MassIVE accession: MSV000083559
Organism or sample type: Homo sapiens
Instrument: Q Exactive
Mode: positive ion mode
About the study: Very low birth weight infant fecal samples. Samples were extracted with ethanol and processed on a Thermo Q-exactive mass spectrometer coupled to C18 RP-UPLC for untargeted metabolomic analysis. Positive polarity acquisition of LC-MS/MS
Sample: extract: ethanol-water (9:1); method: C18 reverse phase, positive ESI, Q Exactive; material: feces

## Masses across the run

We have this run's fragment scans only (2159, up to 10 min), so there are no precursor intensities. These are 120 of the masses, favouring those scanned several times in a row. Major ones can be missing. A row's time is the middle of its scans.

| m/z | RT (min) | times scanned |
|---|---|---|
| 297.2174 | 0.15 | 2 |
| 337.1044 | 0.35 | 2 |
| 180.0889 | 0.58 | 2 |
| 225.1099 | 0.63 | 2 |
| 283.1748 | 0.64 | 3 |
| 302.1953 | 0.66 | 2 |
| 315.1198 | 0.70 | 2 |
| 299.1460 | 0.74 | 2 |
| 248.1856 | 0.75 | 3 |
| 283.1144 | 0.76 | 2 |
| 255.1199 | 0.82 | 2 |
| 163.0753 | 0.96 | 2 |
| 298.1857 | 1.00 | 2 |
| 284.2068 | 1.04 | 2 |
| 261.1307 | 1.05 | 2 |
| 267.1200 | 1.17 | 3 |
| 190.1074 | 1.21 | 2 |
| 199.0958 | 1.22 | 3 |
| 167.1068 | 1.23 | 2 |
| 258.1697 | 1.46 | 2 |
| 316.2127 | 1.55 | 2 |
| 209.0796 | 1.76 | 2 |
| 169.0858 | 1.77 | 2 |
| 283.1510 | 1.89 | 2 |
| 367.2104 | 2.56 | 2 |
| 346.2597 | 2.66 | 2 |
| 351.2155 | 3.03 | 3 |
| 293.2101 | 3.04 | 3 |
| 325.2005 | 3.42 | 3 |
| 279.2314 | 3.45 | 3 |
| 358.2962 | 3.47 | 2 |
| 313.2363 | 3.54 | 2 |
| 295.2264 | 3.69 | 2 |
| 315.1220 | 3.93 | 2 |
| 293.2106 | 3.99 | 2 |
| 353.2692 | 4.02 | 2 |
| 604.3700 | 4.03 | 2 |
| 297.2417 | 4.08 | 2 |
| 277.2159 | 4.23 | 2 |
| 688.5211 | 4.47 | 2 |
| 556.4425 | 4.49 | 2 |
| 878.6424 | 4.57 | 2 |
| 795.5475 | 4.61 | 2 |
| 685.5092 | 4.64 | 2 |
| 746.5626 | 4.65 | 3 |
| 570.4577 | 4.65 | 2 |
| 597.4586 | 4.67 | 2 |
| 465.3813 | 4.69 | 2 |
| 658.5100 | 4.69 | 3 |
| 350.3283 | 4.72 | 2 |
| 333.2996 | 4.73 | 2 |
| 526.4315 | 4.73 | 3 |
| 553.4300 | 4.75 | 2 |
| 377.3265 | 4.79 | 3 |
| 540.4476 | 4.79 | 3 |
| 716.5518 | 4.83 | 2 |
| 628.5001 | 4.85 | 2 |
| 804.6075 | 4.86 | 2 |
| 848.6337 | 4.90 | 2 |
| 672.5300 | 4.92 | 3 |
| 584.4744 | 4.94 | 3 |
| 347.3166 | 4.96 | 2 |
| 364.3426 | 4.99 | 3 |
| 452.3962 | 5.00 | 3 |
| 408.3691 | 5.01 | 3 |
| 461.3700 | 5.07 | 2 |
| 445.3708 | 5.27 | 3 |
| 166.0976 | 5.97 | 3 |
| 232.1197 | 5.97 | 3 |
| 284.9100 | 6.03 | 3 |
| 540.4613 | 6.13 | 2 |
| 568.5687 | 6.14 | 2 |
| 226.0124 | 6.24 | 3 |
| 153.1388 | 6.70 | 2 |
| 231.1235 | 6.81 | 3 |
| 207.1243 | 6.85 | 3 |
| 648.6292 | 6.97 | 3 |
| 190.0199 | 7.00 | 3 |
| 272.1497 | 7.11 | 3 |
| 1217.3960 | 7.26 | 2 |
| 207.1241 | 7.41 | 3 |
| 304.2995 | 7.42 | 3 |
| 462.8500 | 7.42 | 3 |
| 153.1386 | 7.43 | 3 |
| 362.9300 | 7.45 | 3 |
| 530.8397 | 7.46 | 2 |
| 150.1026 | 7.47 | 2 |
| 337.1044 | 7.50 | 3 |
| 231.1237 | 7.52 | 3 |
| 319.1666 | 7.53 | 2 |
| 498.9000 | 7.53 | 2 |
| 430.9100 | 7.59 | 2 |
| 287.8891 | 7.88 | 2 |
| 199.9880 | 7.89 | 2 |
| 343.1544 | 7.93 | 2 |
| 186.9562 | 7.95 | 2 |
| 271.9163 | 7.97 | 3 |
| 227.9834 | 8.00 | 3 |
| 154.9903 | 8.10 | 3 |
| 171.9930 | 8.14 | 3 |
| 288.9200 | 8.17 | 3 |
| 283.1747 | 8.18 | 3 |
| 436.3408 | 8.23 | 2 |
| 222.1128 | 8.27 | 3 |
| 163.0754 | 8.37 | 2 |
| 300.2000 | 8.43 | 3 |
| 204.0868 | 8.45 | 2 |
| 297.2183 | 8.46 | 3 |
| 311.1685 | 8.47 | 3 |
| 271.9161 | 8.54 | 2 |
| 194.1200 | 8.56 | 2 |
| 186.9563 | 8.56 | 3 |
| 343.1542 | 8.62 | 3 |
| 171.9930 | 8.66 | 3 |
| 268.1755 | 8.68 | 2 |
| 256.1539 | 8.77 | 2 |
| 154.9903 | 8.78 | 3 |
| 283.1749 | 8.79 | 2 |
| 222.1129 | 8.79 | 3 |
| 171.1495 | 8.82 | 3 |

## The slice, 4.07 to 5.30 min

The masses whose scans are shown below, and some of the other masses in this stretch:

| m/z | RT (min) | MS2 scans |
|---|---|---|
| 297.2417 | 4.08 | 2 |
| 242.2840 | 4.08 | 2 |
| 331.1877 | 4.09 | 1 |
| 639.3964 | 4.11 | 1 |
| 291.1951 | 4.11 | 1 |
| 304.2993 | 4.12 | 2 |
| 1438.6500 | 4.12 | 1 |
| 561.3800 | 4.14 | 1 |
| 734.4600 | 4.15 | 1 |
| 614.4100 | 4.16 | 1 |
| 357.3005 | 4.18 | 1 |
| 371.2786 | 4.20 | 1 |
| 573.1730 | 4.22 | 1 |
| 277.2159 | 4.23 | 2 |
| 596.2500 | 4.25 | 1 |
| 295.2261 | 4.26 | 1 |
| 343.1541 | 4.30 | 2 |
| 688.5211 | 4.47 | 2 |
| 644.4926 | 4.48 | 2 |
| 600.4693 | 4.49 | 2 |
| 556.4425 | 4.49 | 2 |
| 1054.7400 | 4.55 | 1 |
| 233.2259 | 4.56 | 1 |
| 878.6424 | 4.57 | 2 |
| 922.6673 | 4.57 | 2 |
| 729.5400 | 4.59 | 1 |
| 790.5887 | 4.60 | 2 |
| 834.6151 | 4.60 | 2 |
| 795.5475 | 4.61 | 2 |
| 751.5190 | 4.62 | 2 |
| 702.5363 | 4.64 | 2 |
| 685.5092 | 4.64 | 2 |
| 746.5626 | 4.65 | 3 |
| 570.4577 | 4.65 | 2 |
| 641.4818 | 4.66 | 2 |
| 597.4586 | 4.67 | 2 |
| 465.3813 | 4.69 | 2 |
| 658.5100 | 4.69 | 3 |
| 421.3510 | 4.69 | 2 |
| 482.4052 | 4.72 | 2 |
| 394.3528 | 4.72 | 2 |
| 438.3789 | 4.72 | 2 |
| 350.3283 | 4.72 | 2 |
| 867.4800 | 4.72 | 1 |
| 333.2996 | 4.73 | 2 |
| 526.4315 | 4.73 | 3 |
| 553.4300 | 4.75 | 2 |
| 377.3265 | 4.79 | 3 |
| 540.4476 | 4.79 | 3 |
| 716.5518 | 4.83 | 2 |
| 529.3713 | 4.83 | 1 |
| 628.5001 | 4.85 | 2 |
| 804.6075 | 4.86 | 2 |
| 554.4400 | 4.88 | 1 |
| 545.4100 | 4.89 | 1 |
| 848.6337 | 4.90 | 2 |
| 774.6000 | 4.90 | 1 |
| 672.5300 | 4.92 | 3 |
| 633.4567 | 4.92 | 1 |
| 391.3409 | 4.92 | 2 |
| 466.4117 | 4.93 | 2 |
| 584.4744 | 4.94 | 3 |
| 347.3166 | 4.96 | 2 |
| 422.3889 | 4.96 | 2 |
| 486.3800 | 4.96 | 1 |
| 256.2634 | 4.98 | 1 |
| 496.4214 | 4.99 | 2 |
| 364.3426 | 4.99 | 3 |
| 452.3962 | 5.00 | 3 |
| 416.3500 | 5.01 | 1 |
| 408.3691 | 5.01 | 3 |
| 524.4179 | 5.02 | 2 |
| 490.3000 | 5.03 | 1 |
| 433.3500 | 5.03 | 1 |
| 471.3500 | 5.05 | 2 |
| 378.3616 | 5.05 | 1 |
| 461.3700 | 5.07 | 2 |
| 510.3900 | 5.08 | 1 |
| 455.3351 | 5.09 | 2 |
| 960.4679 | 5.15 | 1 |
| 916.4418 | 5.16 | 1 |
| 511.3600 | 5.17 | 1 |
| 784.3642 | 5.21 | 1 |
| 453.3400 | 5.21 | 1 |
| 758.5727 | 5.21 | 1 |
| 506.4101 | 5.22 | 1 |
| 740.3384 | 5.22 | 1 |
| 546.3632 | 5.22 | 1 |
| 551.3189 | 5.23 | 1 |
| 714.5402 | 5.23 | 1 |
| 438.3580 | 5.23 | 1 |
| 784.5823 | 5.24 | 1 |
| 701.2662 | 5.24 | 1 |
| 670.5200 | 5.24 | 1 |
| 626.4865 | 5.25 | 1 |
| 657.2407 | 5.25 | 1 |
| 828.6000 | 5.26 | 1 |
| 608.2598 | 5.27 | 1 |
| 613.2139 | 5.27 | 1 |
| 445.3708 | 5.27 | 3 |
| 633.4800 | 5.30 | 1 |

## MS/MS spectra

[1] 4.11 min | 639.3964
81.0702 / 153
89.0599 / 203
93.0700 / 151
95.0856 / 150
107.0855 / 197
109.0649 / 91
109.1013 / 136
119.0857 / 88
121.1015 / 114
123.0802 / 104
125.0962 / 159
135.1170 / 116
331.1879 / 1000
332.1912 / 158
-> Fragments with one fitting formula: 135.1170 C10H15+, 121.1015 C9H13+, 119.0857 C9H11+, 109.1013 C8H13+, 107.0855 C8H11+, 95.0856 C7H11+, 93.0700 C7H9+, 89.0599 C4H9O2+, 81.0702 C6H9+. Possible markers: 89.0599 (polyethylene glycol unit).

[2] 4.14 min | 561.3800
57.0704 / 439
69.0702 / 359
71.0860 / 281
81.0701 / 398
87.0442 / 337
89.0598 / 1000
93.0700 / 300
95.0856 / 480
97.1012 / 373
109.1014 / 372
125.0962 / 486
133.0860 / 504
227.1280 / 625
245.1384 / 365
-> Formula candidates: C33H53O7+, score 0.50. The first would be C33H52O7 as [M+H]+. Under C33H53O7+: assigned product ions: 245.1384 C12H21O5+, 227.1280 C12H19O4+, 125.0962 C8H13O+, 109.1014 C8H13+, 97.1012 C7H13+, 95.0856 C7H11+, 93.0700 C7H9+, 87.0442 C4H7O2+, 81.0701 C6H9+, 71.0860 C5H11+, 69.0702 C5H9+, 57.0704 C4H9+.

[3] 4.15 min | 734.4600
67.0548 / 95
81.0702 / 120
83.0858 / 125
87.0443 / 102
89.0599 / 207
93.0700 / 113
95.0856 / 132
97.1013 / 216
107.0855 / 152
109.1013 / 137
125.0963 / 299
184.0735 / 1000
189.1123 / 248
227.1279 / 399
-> Best formula C37H68NO11P as [M+H]+; not identified further.
Annotated peaks:
m/z 227.1279 C12H19O4+
m/z 189.1123 C9H17O4+
m/z 184.0735 C5H15NO4P+
m/z 125.0963 C8H13O+
m/z 109.1013 C8H13+
m/z 107.0855 C8H11+
m/z 97.1013 C7H13+
m/z 95.0856 C7H11+
m/z 93.0700 C7H9+
m/z 87.0443 C4H7O2+
m/z 83.0858 C6H11+
m/z 81.0702 C6H9+
m/z 67.0548 C5H7+

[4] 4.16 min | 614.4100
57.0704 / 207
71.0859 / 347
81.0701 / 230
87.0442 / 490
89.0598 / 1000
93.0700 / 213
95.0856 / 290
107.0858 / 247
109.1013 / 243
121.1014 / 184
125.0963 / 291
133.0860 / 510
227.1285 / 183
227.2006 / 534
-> Fragments with one fitting formula: 121.1014 C9H13+, 109.1013 C8H13+, 107.0858 C8H11+, 95.0856 C7H11+, 93.0700 C7H9+, 89.0598 C4H9O2+, 87.0442 C4H7O2+, 81.0701 C6H9+, 71.0859 C5H11+, 57.0704 C4H9+. Possible markers: 89.0598 (polyethylene glycol unit).

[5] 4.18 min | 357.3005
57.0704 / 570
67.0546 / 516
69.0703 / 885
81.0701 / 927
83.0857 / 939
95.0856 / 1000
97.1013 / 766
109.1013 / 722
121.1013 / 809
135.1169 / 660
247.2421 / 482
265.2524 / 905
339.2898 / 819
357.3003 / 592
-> Likely the lipid MG 18:1 (C21H40O4, [M+H]+). Confidence 0.80.
Annotated peaks:
m/z 357.3003 precursor
m/z 339.2898 C21H39O3+
m/z 265.2524 C18H33O+
m/z 247.2421 C18H31+
m/z 135.1169 C10H15+
m/z 121.1013 C9H13+
m/z 109.1013 C8H13+
m/z 97.1013 C7H13+
m/z 95.0856 C7H11+
m/z 83.0857 C6H11+
m/z 81.0701 C6H9+
m/z 69.0703 C5H9+
m/z 67.0546 C5H7+
m/z 57.0704 C4H9+

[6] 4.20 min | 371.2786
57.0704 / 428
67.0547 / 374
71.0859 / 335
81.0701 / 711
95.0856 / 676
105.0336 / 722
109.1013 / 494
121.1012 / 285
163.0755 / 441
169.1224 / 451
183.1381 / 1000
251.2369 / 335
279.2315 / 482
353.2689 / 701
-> Likely formula C21H38O5 ([M+H]+, ion C21H39O5+). Confidence 0.80.
Annotated peaks:
m/z 353.2689 C21H37O4+
m/z 279.2315 C18H31O2+
m/z 251.2369 C17H31O+
m/z 183.1381 C11H19O2+
m/z 169.1224 C10H17O2+
m/z 163.0755 C10H11O2+
m/z 121.1012 C9H13+
m/z 109.1013 C8H13+
m/z 105.0336 C7H5O+
m/z 95.0856 C7H11+
m/z 81.0701 C6H9+
m/z 71.0859 C5H11+
m/z 67.0547 C5H7+
m/z 57.0704 C4H9+

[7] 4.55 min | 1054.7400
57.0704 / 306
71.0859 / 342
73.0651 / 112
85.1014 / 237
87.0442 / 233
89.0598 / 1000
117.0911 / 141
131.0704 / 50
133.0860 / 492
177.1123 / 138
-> Tentative composition C51H108NO20+. Confidence 0.69. Class: Organooxygen compounds.
Structure candidates for C51H104O20 [M+NH4]+, most likely first:
CCCCCCCCCCCCCOCCOCCOCCOCCOCCOCCOCCOCCOCCOCCOCCOCCOCCOCCOCCOCCOCCOCCOCCO: 0.24
CC(C)CCCCCCCCCCOCCOCCOCCOCCOCCOCCOCCOCCOCCOCCOCCOCCOCCOCCOCCOCCOCCOCCOCCO: 0.05
other: 0.71
Annotated peaks:
m/z 177.1123 C8H17O4+
m/z 133.0860 C6H13O3+
m/z 131.0704 C6H11O3+
m/z 117.0911 C6H13O2+
m/z 89.0598 C4H9O2+
m/z 87.0442 C4H7O2+
m/z 85.1014 C6H13+
m/z 73.0651 C4H9O+
m/z 71.0859 C5H11+
m/z 57.0704 C4H9+

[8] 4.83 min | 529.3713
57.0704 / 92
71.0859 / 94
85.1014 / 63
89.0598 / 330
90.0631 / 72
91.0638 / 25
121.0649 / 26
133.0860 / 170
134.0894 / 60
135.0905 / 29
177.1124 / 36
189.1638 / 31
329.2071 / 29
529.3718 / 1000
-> [M+Na]+ of C27H54O8; a weak lead is CCCCCCCCCCCCCCCCCC(=O)OCC(O)COCC(O)COCC(O)CO or something close to it. Confidence 0.51. Class: Glycerolipids. This ion alone may not settle the call.
Annotated peaks:
m/z 529.3718 precursor
m/z 189.1638 C14H21+
m/z 121.0649 C8H9O+
m/z 85.1014 C6H13+
m/z 71.0859 C5H11+
m/z 57.0704 C4H9+

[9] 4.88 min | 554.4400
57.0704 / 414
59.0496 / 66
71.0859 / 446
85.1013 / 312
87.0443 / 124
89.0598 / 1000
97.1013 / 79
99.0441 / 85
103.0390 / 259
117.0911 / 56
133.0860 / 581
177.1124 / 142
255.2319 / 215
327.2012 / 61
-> Tentative composition C32H60NO6+. This ion alone may not settle the call. Confidence 0.64.
Annotated peaks:
m/z 255.2319 C16H31O2+
m/z 117.0911 C6H13O2+
m/z 103.0390 C4H7O3+
m/z 99.0441 C5H7O2+
m/z 97.1013 C7H13+
m/z 87.0443 C4H7O2+
m/z 85.1013 C6H13+
m/z 71.0859 C5H11+
m/z 59.0496 C3H7O+
m/z 57.0704 C4H9+

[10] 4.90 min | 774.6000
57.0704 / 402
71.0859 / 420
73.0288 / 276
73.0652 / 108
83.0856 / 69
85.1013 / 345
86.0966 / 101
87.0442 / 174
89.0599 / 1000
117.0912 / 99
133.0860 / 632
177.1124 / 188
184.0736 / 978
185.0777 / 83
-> phosphatidylcholine; PC 35:1; C43H84NO8P; [M+H]+.
Annotated peaks:
m/z 184.0736 C5H15NO4P+
m/z 117.0912 C6H13O2+
m/z 87.0442 C4H7O2+
m/z 86.0966 C5H12N+
m/z 85.1013 C6H13+
m/z 83.0856 C6H11+
m/z 73.0652 C4H9O+
m/z 73.0288 C3H5O2+
m/z 71.0859 C5H11+
m/z 57.0704 C4H9+

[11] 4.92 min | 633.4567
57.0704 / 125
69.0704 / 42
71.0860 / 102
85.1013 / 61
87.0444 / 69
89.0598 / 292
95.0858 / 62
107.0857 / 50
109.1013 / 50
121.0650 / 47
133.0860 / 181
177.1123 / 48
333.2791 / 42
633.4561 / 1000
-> Likely formula C32H66O10 ([M+Na]+, ion C32H66NaO10+). Confidence 0.92. Class: Organooxygen compounds. This ion alone may not settle the call.
Annotated peaks:
m/z 633.4561 precursor
m/z 177.1123 C8H17O4+
m/z 133.0860 C6H13O3+
m/z 121.0650 C8H9O+
m/z 109.1013 C8H13+
m/z 107.0857 C8H11+
m/z 95.0858 C7H11+
m/z 89.0598 C4H9O2+
m/z 87.0444 C4H7O2+
m/z 85.1013 C6H13+
m/z 71.0860 C5H11+
m/z 69.0704 C5H9+
m/z 57.0704 C4H9+

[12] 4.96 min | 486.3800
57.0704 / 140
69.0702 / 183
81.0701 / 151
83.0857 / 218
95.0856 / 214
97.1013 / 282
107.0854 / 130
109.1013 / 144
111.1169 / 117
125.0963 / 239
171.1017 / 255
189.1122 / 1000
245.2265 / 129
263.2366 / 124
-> Likely formula C27H48O6 ([M+NH4]+, ion C27H52NO6+). Confidence 0.93.
Annotated peaks:
m/z 263.2366 C18H31O+
m/z 245.2265 C18H29+
m/z 189.1122 C9H17O4+
m/z 171.1017 C9H15O3+
m/z 125.0963 C8H13O+
m/z 111.1169 C8H15+
m/z 109.1013 C8H13+
m/z 107.0854 C8H11+
m/z 97.1013 C7H13+
m/z 95.0856 C7H11+
m/z 83.0857 C6H11+
m/z 81.0701 C6H9+
m/z 69.0702 C5H9+
m/z 57.0704 C4H9+

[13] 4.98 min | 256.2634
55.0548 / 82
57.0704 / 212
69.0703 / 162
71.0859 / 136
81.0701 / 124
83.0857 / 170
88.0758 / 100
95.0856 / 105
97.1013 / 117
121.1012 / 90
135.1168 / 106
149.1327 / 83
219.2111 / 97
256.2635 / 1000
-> Likely formula C16H33NO ([M+H]+, ion C16H34NO+). Confidence 0.75.
Structure candidates for C16H33NO [M+H]+, most likely first:
Palmitamide, CCCCCCCCCCCCCCCC(N)=O: 0.23
other: 0.77
Annotated peaks:
m/z 256.2635 precursor
m/z 135.1168 C10H15+
m/z 121.1012 C9H13+
m/z 97.1013 C7H13+
m/z 95.0856 C7H11+
m/z 88.0758 C4H10NO+
m/z 83.0857 C6H11+
m/z 81.0701 C6H9+
m/z 71.0859 C5H11+
m/z 69.0703 C5H9+
m/z 57.0704 C4H9+
m/z 55.0548 C4H7+

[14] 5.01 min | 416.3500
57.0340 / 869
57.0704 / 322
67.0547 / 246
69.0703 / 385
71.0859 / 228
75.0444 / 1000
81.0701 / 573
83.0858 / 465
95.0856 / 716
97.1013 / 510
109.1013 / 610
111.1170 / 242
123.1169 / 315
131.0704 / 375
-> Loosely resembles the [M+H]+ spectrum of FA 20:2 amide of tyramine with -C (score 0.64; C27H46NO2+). Formula candidates: C27H46NO2+, score 0.26. Fragments with one fitting formula: 123.1169 C9H15+, 111.1170 C8H15+, 109.1013 C8H13+, 97.1013 C7H13+, 95.0856 C7H11+, 83.0858 C6H11+, 81.0701 C6H9+, 75.0444 C3H7O2+, 71.0859 C5H11+, 69.0703 C5H9+, 67.0547 C5H7+, 57.0704 C4H9+, 57.0340 C3H5O+.

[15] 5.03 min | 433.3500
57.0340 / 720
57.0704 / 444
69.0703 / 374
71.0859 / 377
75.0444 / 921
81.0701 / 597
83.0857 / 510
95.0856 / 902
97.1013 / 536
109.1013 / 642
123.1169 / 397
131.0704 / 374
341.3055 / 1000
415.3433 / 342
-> [M+H]+ of C24H48O6; a weak lead is 3-(2,3-Dihydroxypropoxy)-2-hydroxypropyl stearate, CCCCCCCCCCCCCCCCCC(=O)OCC(O)COCC(O)CO or something close to it. Confidence 0.57. Class: Glycerolipids.
Annotated peaks:
m/z 415.3433 C24H47O5+
m/z 341.3055 C21H41O3+
m/z 131.0704 C6H11O3+
m/z 123.1169 C9H15+
m/z 109.1013 C8H13+
m/z 97.1013 C7H13+
m/z 95.0856 C7H11+
m/z 83.0857 C6H11+
m/z 81.0701 C6H9+
m/z 75.0444 C3H7O2+
m/z 71.0859 C5H11+
m/z 69.0703 C5H9+
m/z 57.0704 C4H9+
m/z 57.0340 C3H5O+

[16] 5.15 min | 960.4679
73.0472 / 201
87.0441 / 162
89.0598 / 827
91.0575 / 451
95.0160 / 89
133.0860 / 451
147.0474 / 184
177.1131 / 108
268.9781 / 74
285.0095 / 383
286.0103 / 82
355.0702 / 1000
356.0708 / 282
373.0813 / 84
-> Fragments with one fitting formula: 89.0598 C4H9O2+, 87.0441 C4H7O2+. Possible markers: 89.0598 (polyethylene glycol unit).

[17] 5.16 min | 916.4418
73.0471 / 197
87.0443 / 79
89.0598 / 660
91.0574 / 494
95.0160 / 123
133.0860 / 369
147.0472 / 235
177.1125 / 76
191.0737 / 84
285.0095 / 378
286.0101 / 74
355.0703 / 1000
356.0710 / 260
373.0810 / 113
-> Fragments with one fitting formula: 89.0598 C4H9O2+, 87.0443 C4H7O2+. Possible markers: 89.0598 (polyethylene glycol unit).

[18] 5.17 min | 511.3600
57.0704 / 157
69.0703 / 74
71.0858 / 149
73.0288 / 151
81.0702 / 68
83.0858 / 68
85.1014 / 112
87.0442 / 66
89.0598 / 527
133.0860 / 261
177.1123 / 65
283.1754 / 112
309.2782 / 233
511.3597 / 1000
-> Formula candidates: C29H51O7+, score 0.24. Fragments with one fitting formula: 89.0598 C4H9O2+, 87.0442 C4H7O2+, 85.1014 C6H13+, 83.0858 C6H11+, 81.0702 C6H9+, 73.0288 C3H5O2+, 71.0858 C5H11+, 69.0703 C5H9+, 57.0704 C4H9+. Possible markers: 89.0598 (polyethylene glycol unit).

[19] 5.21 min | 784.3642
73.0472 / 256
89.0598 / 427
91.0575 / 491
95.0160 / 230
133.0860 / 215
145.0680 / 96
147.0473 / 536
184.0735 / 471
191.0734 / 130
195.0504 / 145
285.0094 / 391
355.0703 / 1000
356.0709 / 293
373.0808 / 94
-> Fragments with one fitting formula: 89.0598 C4H9O2+. Possible markers: 89.0598 (polyethylene glycol unit).

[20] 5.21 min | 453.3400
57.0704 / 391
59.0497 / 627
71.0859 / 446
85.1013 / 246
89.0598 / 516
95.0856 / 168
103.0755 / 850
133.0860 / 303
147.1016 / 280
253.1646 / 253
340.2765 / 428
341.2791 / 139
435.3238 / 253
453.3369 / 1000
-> Tentative composition C30H45O3+. This scan alone may not settle the call. Confidence 0.80.
Annotated peaks:
m/z 453.3369 precursor
m/z 435.3238 C30H43O2+
m/z 340.2765 C24H36O+•
m/z 147.1016 C7H15O3+
m/z 103.0755 C5H11O2+
m/z 95.0856 C7H11+
m/z 85.1013 C6H13+
m/z 71.0859 C5H11+
m/z 59.0497 C3H7O+
m/z 57.0704 C4H9+

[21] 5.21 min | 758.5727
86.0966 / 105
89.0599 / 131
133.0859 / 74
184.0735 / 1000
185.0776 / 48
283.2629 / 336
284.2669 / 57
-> Fragments are those of a phosphatidylcholine. Mass fits PC 34:2, C42H80NO8P, as [M+H]+. Sum composition; the individual chains are not resolved.
Annotated peaks:
m/z 283.2629 C18H35O2+
m/z 184.0735 C5H15NO4P+
m/z 86.0966 C5H12N+

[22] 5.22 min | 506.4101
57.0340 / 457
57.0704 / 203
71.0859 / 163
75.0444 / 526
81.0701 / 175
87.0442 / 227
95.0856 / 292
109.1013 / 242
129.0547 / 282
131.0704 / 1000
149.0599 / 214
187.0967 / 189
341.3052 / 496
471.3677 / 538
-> Fragments with one fitting formula: 109.1013 C8H13+, 95.0856 C7H11+, 87.0442 C4H7O2+, 81.0701 C6H9+, 75.0444 C3H7O2+, 71.0859 C5H11+, 57.0704 C4H9+, 57.0340 C3H5O+.

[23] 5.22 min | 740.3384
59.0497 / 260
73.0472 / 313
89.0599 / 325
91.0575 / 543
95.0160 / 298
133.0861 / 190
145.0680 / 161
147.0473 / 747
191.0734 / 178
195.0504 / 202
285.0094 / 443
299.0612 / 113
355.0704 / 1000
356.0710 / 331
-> Fragments with one fitting formula: 89.0599 C4H9O2+, 59.0497 C3H7O+. Possible markers: 89.0599 (polyethylene glycol unit).

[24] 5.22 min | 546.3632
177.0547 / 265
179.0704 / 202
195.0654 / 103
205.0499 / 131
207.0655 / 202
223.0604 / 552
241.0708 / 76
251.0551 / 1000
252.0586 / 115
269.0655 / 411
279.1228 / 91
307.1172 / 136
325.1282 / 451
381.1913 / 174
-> Likely formula C28H48O9 ([M+NH4]+, ion C28H52NO9+). Confidence 0.88.
Annotated peaks:
m/z 279.1228 C15H19O5+
m/z 269.0655 C12H13O7+
m/z 251.0551 C12H11O6+
m/z 241.0708 C11H13O6+
m/z 223.0604 C11H11O5+
m/z 207.0655 C11H11O4+
m/z 205.0499 C11H9O4+
m/z 195.0654 C10H11O4+
m/z 179.0704 C10H11O3+
m/z 177.0547 C10H9O3+

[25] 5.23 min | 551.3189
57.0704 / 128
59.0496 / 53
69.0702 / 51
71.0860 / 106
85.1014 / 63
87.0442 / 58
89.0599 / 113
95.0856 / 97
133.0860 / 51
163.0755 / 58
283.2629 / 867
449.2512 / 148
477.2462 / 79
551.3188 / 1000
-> Appears at about the same time as scan 24, and the two masses fit one molecule, C28H48O9, as [M+NH4]+ there and [M+Na]+ here. That would make the ion C28H48NaO9+.
Annotated peaks:
m/z 551.3188 precursor
m/z 477.2462 C24H38NaO8+
m/z 283.2629 C18H35O2+
m/z 163.0755 C10H11O2+
m/z 133.0860 C6H13O3+
m/z 95.0856 C7H11+
m/z 89.0599 C4H9O2+
m/z 87.0442 C4H7O2+
m/z 85.1014 C6H13+
m/z 71.0860 C5H11+
m/z 69.0702 C5H9+
m/z 59.0496 C3H7O+
m/z 57.0704 C4H9+

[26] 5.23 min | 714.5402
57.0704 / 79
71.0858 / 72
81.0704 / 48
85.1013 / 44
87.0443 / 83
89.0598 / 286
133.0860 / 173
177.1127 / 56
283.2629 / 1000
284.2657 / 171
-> [M+NH4]+ of C36H72O12; a weak lead is CCCCCCCCCCCCCCCC(=O)OCCOCCOCCOCCOCCOCCOCCOCCOCCOCCO or something close to it. Confidence 0.62. Class: Fatty Acyls.
Annotated peaks:
m/z 283.2629 C18H35O2+
m/z 177.1127 C8H17O4+
m/z 133.0860 C6H13O3+
m/z 89.0598 C4H9O2+
m/z 87.0443 C4H7O2+
m/z 85.1013 C6H13+
m/z 81.0704 C6H9+
m/z 71.0858 C5H11+
m/z 57.0704 C4H9+

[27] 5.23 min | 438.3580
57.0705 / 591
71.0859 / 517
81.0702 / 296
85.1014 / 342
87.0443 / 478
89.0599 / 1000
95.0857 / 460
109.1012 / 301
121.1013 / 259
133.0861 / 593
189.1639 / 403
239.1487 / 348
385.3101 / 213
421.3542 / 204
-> Ion formula C26H48NO4+; adduct and structure open. This scan alone may not settle the call. Confidence 0.95.
Annotated peaks:
m/z 421.3542 C26H47NO3+•
m/z 385.3101 C26H41O2+
m/z 189.1639 C14H21+
m/z 121.1013 C9H13+
m/z 109.1012 C8H13+
m/z 95.0857 C7H11+
m/z 87.0443 C4H7O2+
m/z 85.1014 C6H13+
m/z 81.0702 C6H9+
m/z 71.0859 C5H11+
m/z 57.0705 C4H9+

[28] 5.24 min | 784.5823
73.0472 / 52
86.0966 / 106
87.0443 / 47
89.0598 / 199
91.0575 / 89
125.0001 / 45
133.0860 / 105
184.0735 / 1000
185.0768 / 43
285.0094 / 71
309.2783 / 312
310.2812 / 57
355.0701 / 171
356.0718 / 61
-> Ion formula C42H84NNaO8P+; adduct and structure open. Confidence 0.92. Class: Glycerophospholipids. This scan alone may not settle the call.
Annotated peaks:
m/z 87.0443 C4H7O2+
m/z 86.0966 C5H12N+

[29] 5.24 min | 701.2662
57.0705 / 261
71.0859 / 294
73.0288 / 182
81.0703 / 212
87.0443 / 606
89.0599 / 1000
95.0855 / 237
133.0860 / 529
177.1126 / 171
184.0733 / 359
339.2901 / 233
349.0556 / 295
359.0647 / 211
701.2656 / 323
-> Fragments with one fitting formula: 95.0855 C7H11+, 89.0599 C4H9O2+, 87.0443 C4H7O2+, 81.0703 C6H9+, 73.0288 C3H5O2+, 71.0859 C5H11+, 57.0705 C4H9+. Possible markers: 89.0599 (polyethylene glycol unit).

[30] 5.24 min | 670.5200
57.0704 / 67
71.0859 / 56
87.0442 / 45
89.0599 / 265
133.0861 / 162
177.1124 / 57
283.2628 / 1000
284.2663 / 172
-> Fragments with one fitting formula: 89.0599 C4H9O2+, 71.0859 C5H11+, 57.0704 C4H9+. Possible markers: 89.0599 (polyethylene glycol unit).

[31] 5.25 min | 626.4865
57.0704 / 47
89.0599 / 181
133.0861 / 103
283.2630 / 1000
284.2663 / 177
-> Likely CCCCCCCCCCCCCCCC(=O)OCCOCCOCCOCCOCCOCCOCCOCCO or a close isomer (C32H64O10, [M+NH4]+). Confidence 0.77. Class: Fatty Acyls.
Annotated peaks:
m/z 283.2630 C18H35O2+
m/z 133.0861 C6H13O3+
m/z 89.0599 C4H9O2+
m/z 57.0704 C4H9+

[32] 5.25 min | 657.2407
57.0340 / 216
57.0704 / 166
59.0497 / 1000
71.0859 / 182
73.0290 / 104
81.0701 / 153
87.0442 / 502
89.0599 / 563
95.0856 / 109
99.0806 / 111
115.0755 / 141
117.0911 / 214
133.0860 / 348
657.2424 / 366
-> Formula candidates: C30H41O16+, score 0.36. Fragments with one fitting formula: 95.0856 C7H11+, 89.0599 C4H9O2+, 87.0442 C4H7O2+, 81.0701 C6H9+, 73.0290 C3H5O2+, 71.0859 C5H11+, 59.0497 C3H7O+, 57.0704 C4H9+, 57.0340 C3H5O+. Possible markers: 89.0599 (polyethylene glycol unit).

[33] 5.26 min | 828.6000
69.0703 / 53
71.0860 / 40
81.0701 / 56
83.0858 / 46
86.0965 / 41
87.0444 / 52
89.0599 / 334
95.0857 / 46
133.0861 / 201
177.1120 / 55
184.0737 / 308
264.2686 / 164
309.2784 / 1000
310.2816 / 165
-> Fragments with one fitting formula: 89.0599 C4H9O2+, 87.0444 C4H7O2+, 81.0701 C6H9+, 69.0703 C5H9+. Possible markers: 89.0599 (polyethylene glycol unit).

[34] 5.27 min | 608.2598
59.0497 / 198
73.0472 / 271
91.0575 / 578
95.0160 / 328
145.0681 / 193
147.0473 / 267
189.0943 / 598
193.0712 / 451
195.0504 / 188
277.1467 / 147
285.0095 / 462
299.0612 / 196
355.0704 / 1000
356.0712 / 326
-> Fragments with one fitting formula: 59.0497 C3H7O+.

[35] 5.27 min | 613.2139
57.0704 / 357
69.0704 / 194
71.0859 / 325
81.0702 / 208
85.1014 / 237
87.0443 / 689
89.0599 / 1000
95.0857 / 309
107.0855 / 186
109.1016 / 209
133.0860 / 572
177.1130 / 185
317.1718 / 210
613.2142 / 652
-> Fragments with one fitting formula: 109.1016 C8H13+, 107.0855 C8H11+, 95.0857 C7H11+, 89.0599 C4H9O2+, 87.0443 C4H7O2+, 85.1014 C6H13+, 81.0702 C6H9+, 71.0859 C5H11+, 69.0704 C5H9+, 57.0704 C4H9+. Possible markers: 89.0599 (polyethylene glycol unit).

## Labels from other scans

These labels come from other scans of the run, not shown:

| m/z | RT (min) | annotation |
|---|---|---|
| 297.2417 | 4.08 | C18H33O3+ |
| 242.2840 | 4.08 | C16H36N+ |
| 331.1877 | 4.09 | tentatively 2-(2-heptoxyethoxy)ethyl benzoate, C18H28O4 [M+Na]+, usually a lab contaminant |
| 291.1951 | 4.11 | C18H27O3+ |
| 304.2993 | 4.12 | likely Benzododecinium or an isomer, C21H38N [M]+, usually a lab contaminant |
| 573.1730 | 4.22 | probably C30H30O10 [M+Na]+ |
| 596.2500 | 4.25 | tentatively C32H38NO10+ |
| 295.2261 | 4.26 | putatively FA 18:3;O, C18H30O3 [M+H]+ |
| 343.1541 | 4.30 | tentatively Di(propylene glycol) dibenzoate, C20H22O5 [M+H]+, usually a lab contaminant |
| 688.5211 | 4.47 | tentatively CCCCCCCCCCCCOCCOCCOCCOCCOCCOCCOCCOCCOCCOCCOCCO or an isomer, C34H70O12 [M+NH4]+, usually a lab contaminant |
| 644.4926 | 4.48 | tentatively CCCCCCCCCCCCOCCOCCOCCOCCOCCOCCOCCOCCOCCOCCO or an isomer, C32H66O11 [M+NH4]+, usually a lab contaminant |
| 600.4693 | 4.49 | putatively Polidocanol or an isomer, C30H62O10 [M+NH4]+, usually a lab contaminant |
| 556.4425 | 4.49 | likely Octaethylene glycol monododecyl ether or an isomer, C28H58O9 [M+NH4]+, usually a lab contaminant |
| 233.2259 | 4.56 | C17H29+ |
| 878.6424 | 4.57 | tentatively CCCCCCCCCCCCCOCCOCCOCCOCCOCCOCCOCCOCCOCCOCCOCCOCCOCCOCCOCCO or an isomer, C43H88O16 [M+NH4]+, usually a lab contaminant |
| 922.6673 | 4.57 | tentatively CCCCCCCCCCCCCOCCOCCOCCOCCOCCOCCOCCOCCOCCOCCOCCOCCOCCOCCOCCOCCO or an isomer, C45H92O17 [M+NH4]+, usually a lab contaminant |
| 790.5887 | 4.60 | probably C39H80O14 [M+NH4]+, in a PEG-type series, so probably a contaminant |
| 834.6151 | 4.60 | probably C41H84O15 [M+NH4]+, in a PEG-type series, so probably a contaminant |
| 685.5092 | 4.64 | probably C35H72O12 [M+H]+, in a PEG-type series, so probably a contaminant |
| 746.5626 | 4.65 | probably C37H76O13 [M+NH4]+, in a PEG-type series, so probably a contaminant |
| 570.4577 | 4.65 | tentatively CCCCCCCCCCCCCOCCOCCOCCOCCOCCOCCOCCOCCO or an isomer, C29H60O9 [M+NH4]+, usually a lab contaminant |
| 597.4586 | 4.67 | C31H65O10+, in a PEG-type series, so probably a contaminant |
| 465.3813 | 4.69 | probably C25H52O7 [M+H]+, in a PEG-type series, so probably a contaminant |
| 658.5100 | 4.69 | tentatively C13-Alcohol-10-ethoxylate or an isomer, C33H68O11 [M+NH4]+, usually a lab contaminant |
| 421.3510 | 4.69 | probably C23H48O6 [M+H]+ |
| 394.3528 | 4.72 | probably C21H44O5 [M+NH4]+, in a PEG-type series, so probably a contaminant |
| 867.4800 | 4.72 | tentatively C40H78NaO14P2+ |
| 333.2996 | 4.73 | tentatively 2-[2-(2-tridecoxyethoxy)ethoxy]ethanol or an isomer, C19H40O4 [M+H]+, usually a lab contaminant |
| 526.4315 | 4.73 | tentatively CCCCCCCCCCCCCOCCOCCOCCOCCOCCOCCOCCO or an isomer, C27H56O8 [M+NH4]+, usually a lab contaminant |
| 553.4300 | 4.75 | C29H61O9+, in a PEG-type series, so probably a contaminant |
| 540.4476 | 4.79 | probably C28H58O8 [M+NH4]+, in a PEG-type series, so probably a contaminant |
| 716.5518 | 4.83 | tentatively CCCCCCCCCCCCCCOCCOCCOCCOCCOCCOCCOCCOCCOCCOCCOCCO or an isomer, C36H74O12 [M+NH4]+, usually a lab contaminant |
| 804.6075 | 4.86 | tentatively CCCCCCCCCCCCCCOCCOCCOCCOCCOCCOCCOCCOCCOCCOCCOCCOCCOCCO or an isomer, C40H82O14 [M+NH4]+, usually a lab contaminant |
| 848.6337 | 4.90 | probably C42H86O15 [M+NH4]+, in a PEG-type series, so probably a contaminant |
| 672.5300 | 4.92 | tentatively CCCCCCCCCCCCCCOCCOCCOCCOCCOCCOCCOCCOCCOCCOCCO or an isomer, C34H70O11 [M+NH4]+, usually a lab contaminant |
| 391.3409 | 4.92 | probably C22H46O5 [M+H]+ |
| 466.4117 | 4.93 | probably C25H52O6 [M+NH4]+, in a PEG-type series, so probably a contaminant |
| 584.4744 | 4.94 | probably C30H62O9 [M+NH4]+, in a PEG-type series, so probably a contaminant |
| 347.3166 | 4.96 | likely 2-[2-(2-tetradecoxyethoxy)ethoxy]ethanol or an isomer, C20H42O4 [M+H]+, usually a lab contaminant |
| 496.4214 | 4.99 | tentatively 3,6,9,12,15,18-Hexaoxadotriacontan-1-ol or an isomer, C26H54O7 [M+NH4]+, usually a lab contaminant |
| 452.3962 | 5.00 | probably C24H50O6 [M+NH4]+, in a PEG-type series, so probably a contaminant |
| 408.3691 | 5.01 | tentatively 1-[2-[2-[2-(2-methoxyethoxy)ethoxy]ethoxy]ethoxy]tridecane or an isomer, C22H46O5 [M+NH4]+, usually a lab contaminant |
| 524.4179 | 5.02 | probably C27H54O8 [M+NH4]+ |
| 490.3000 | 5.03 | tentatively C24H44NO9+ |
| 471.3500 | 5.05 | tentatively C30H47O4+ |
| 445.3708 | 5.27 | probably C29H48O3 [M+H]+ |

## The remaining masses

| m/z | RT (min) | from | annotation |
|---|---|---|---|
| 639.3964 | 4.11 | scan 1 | no label |
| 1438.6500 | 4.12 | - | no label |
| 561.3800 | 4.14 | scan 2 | no label |
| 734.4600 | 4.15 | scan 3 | probably C37H68NO11P [M+H]+ |
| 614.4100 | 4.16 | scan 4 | no label |
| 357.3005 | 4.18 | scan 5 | likely MG 18:1, C21H40O4 [M+H]+ |
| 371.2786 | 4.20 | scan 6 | probably C21H38O5 [M+H]+ |
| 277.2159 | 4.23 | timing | probably [M+H-H2O]+ of the molecule that gives 295.2261 (putatively FA 18:3;O) |
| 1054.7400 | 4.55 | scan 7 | tentatively C51H108NO20+ |
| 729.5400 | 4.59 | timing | probably [M+H]+ of the molecule that gives 746.5626 (C37H76O13), in a PEG-type series, so probably a contaminant |
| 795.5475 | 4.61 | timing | probably [M+Na]+ of the molecule that gives 790.5887 (C39H80O14), in a PEG-type series, so probably a contaminant |
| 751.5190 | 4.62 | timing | probably [M+Na]+ of the molecule that gives 746.5626 (C37H76O13), in a PEG-type series, so probably a contaminant |
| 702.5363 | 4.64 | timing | probably [M+NH4]+ of the molecule that gives 685.5092 (C35H72O12), in a PEG-type series, so probably a contaminant |
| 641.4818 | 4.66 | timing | probably [M+H]+ of the molecule that gives 658.5100 (tentatively C13-Alcohol-10-ethoxylate or an isomer), usually a lab contaminant |
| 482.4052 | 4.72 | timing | probably [M+NH4]+ of the molecule that gives 465.3813 (C25H52O7), in a PEG-type series, so probably a contaminant |
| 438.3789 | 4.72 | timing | probably [M+NH4]+ of the molecule that gives 421.3510 (C23H48O6) |
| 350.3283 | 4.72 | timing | probably [M+NH4]+ of the molecule that gives 333.2996 (tentatively 2-[2-(2-tridecoxyethoxy)ethoxy]ethanol or an isomer), usually a lab contaminant |
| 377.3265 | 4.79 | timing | probably [M+H]+ of the molecule that gives 394.3528 (C21H44O5), in a PEG-type series, so probably a contaminant |
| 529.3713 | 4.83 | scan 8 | tentatively CCCCCCCCCCCCCCCCCC(=O)OCC(O)COCC(O)COCC(O)CO or an isomer, C27H54O8 [M+Na]+, usually a lab contaminant |
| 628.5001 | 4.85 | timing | probably [M+NH4]+ of the molecule that gives 633.4567 (C32H66O10) |
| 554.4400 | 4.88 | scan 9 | tentatively C32H60NO6+ |
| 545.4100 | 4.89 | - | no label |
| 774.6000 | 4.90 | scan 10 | PC 35:1, C43H84NO8P [M+H]+, though it lies in a PEG-type series |
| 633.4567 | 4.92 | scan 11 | probably C32H66O10 [M+Na]+ |
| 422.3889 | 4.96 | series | likely an ethoxylated polymer, one of a series 44.026 Da apart in neutral mass |
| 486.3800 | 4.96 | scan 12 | probably C27H48O6 [M+NH4]+ |
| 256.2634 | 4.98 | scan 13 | probably C16H33NO [M+H]+ |
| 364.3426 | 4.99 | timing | probably [M+NH4]+ of the molecule that gives 347.3166 (likely 2-[2-(2-tetradecoxyethoxy)ethoxy]ethanol or an isomer), usually a lab contaminant |
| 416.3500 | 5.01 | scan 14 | no label |
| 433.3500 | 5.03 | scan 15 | tentatively 3-(2,3-Dihydroxypropoxy)-2-hydroxypropyl stearate or an isomer, C24H48O6 [M+H]+, usually a lab contaminant |
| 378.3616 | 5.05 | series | likely an ethoxylated polymer, one of a series 44.026 Da apart in neutral mass |
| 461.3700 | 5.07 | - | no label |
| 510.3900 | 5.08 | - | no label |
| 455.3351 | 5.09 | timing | probably [M+Na]+ of the molecule that gives 433.3500 (C24H48O6), usually a lab contaminant |
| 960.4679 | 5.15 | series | likely an ethoxylated polymer, one of a series 44.026 Da apart in neutral mass |
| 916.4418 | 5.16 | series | likely an ethoxylated polymer, one of a series 44.026 Da apart in neutral mass |
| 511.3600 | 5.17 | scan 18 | no label |
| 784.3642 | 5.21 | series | likely an ethoxylated polymer, one of a series 44.026 Da apart in neutral mass |
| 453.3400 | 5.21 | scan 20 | tentatively C30H45O3+ |
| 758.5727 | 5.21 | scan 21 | PC 34:2, C42H80NO8P [M+H]+ |
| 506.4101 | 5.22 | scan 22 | no label |
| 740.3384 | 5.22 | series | likely an ethoxylated polymer, one of a series 44.026 Da apart in neutral mass |
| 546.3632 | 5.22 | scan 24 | probably C28H48O9 [M+NH4]+ |
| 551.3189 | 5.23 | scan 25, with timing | probably [M+Na]+ of the molecule that gives 546.3632 (C28H48O9) |
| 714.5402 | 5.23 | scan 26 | tentatively CCCCCCCCCCCCCCCC(=O)OCCOCCOCCOCCOCCOCCOCCOCCOCCOCCO or an isomer, C36H72O12 [M+NH4]+, usually a lab contaminant |
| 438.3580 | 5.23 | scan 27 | probably C26H48NO4+ |
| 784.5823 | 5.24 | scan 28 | probably C42H84NNaO8P+ |
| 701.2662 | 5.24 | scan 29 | no label |
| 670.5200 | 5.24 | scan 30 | no label |
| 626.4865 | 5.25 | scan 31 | likely CCCCCCCCCCCCCCCC(=O)OCCOCCOCCOCCOCCOCCOCCOCCO or an isomer, C32H64O10 [M+NH4]+, usually a lab contaminant |
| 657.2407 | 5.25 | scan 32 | no label |
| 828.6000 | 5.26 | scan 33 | no label |
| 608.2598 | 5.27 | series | likely an ethoxylated polymer, one of a series 44.026 Da apart in neutral mass |
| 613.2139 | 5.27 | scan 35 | no label |
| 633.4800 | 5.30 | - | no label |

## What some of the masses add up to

- At 4.26 min, 2 masses probably come from one molecule, putatively FA 18:3;O (C18H30O3): 295.2261 [M+H]+ and 277.2159 [M+H-H2O]+.
- At 4.60 min, 2 masses probably come from one molecule, C39H80O14, in a PEG-type series, so probably a contaminant: 790.5887 [M+NH4]+ and 795.5475 [M+Na]+.
- At 4.64 min, 2 masses probably come from one molecule, C35H72O12, in a PEG-type series, so probably a contaminant: 685.5092 [M+H]+ and 702.5363 [M+NH4]+.
- At 4.65 min, 3 masses probably come from one molecule, C37H76O13, in a PEG-type series, so probably a contaminant: 746.5626 [M+NH4]+, 729.5400 [M+H]+ and 751.5190 [M+Na]+.
- At 4.69 min, 2 masses probably come from one molecule, C25H52O7, in a PEG-type series, so probably a contaminant: 465.3813 [M+H]+ and 482.4052 [M+NH4]+.
- At 4.69 min, 2 masses probably come from one molecule, tentatively C13-Alcohol-10-ethoxylate or an isomer (C33H68O11), usually a lab contaminant: 658.5100 [M+NH4]+ and 641.4818 [M+H]+.
- At 4.69 min, 2 masses probably come from one molecule, C23H48O6: 421.3510 [M+H]+ and 438.3789 [M+NH4]+.
- At 4.72 min, 2 masses probably come from one molecule, C21H44O5, in a PEG-type series, so probably a contaminant: 394.3528 [M+NH4]+ and 377.3265 [M+H]+.
- At 4.73 min, 2 masses probably come from one molecule, tentatively 2-[2-(2-tridecoxyethoxy)ethoxy]ethanol or an isomer (C19H40O4), usually a lab contaminant: 333.2996 [M+H]+ and 350.3283 [M+NH4]+.
- At 4.92 min, 2 masses probably come from one molecule, C32H66O10: 633.4567 [M+Na]+ and 628.5001 [M+NH4]+.
- At 4.96 min, 2 masses probably come from one molecule, likely 2-[2-(2-tetradecoxyethoxy)ethoxy]ethanol or an isomer (C20H42O4), usually a lab contaminant: 347.3166 [M+H]+ and 364.3426 [M+NH4]+.
- At 5.03 min, 2 masses probably come from one molecule, tentatively 3-(2,3-Dihydroxypropoxy)-2-hydroxypropyl stearate or an isomer (C24H48O6), usually a lab contaminant: 433.3500 [M+H]+ and 455.3351 [M+Na]+.
- At 5.22 min, 2 masses probably come from one molecule, C28H48O9: 546.3632 [M+NH4]+ and 551.3189 [M+Na]+.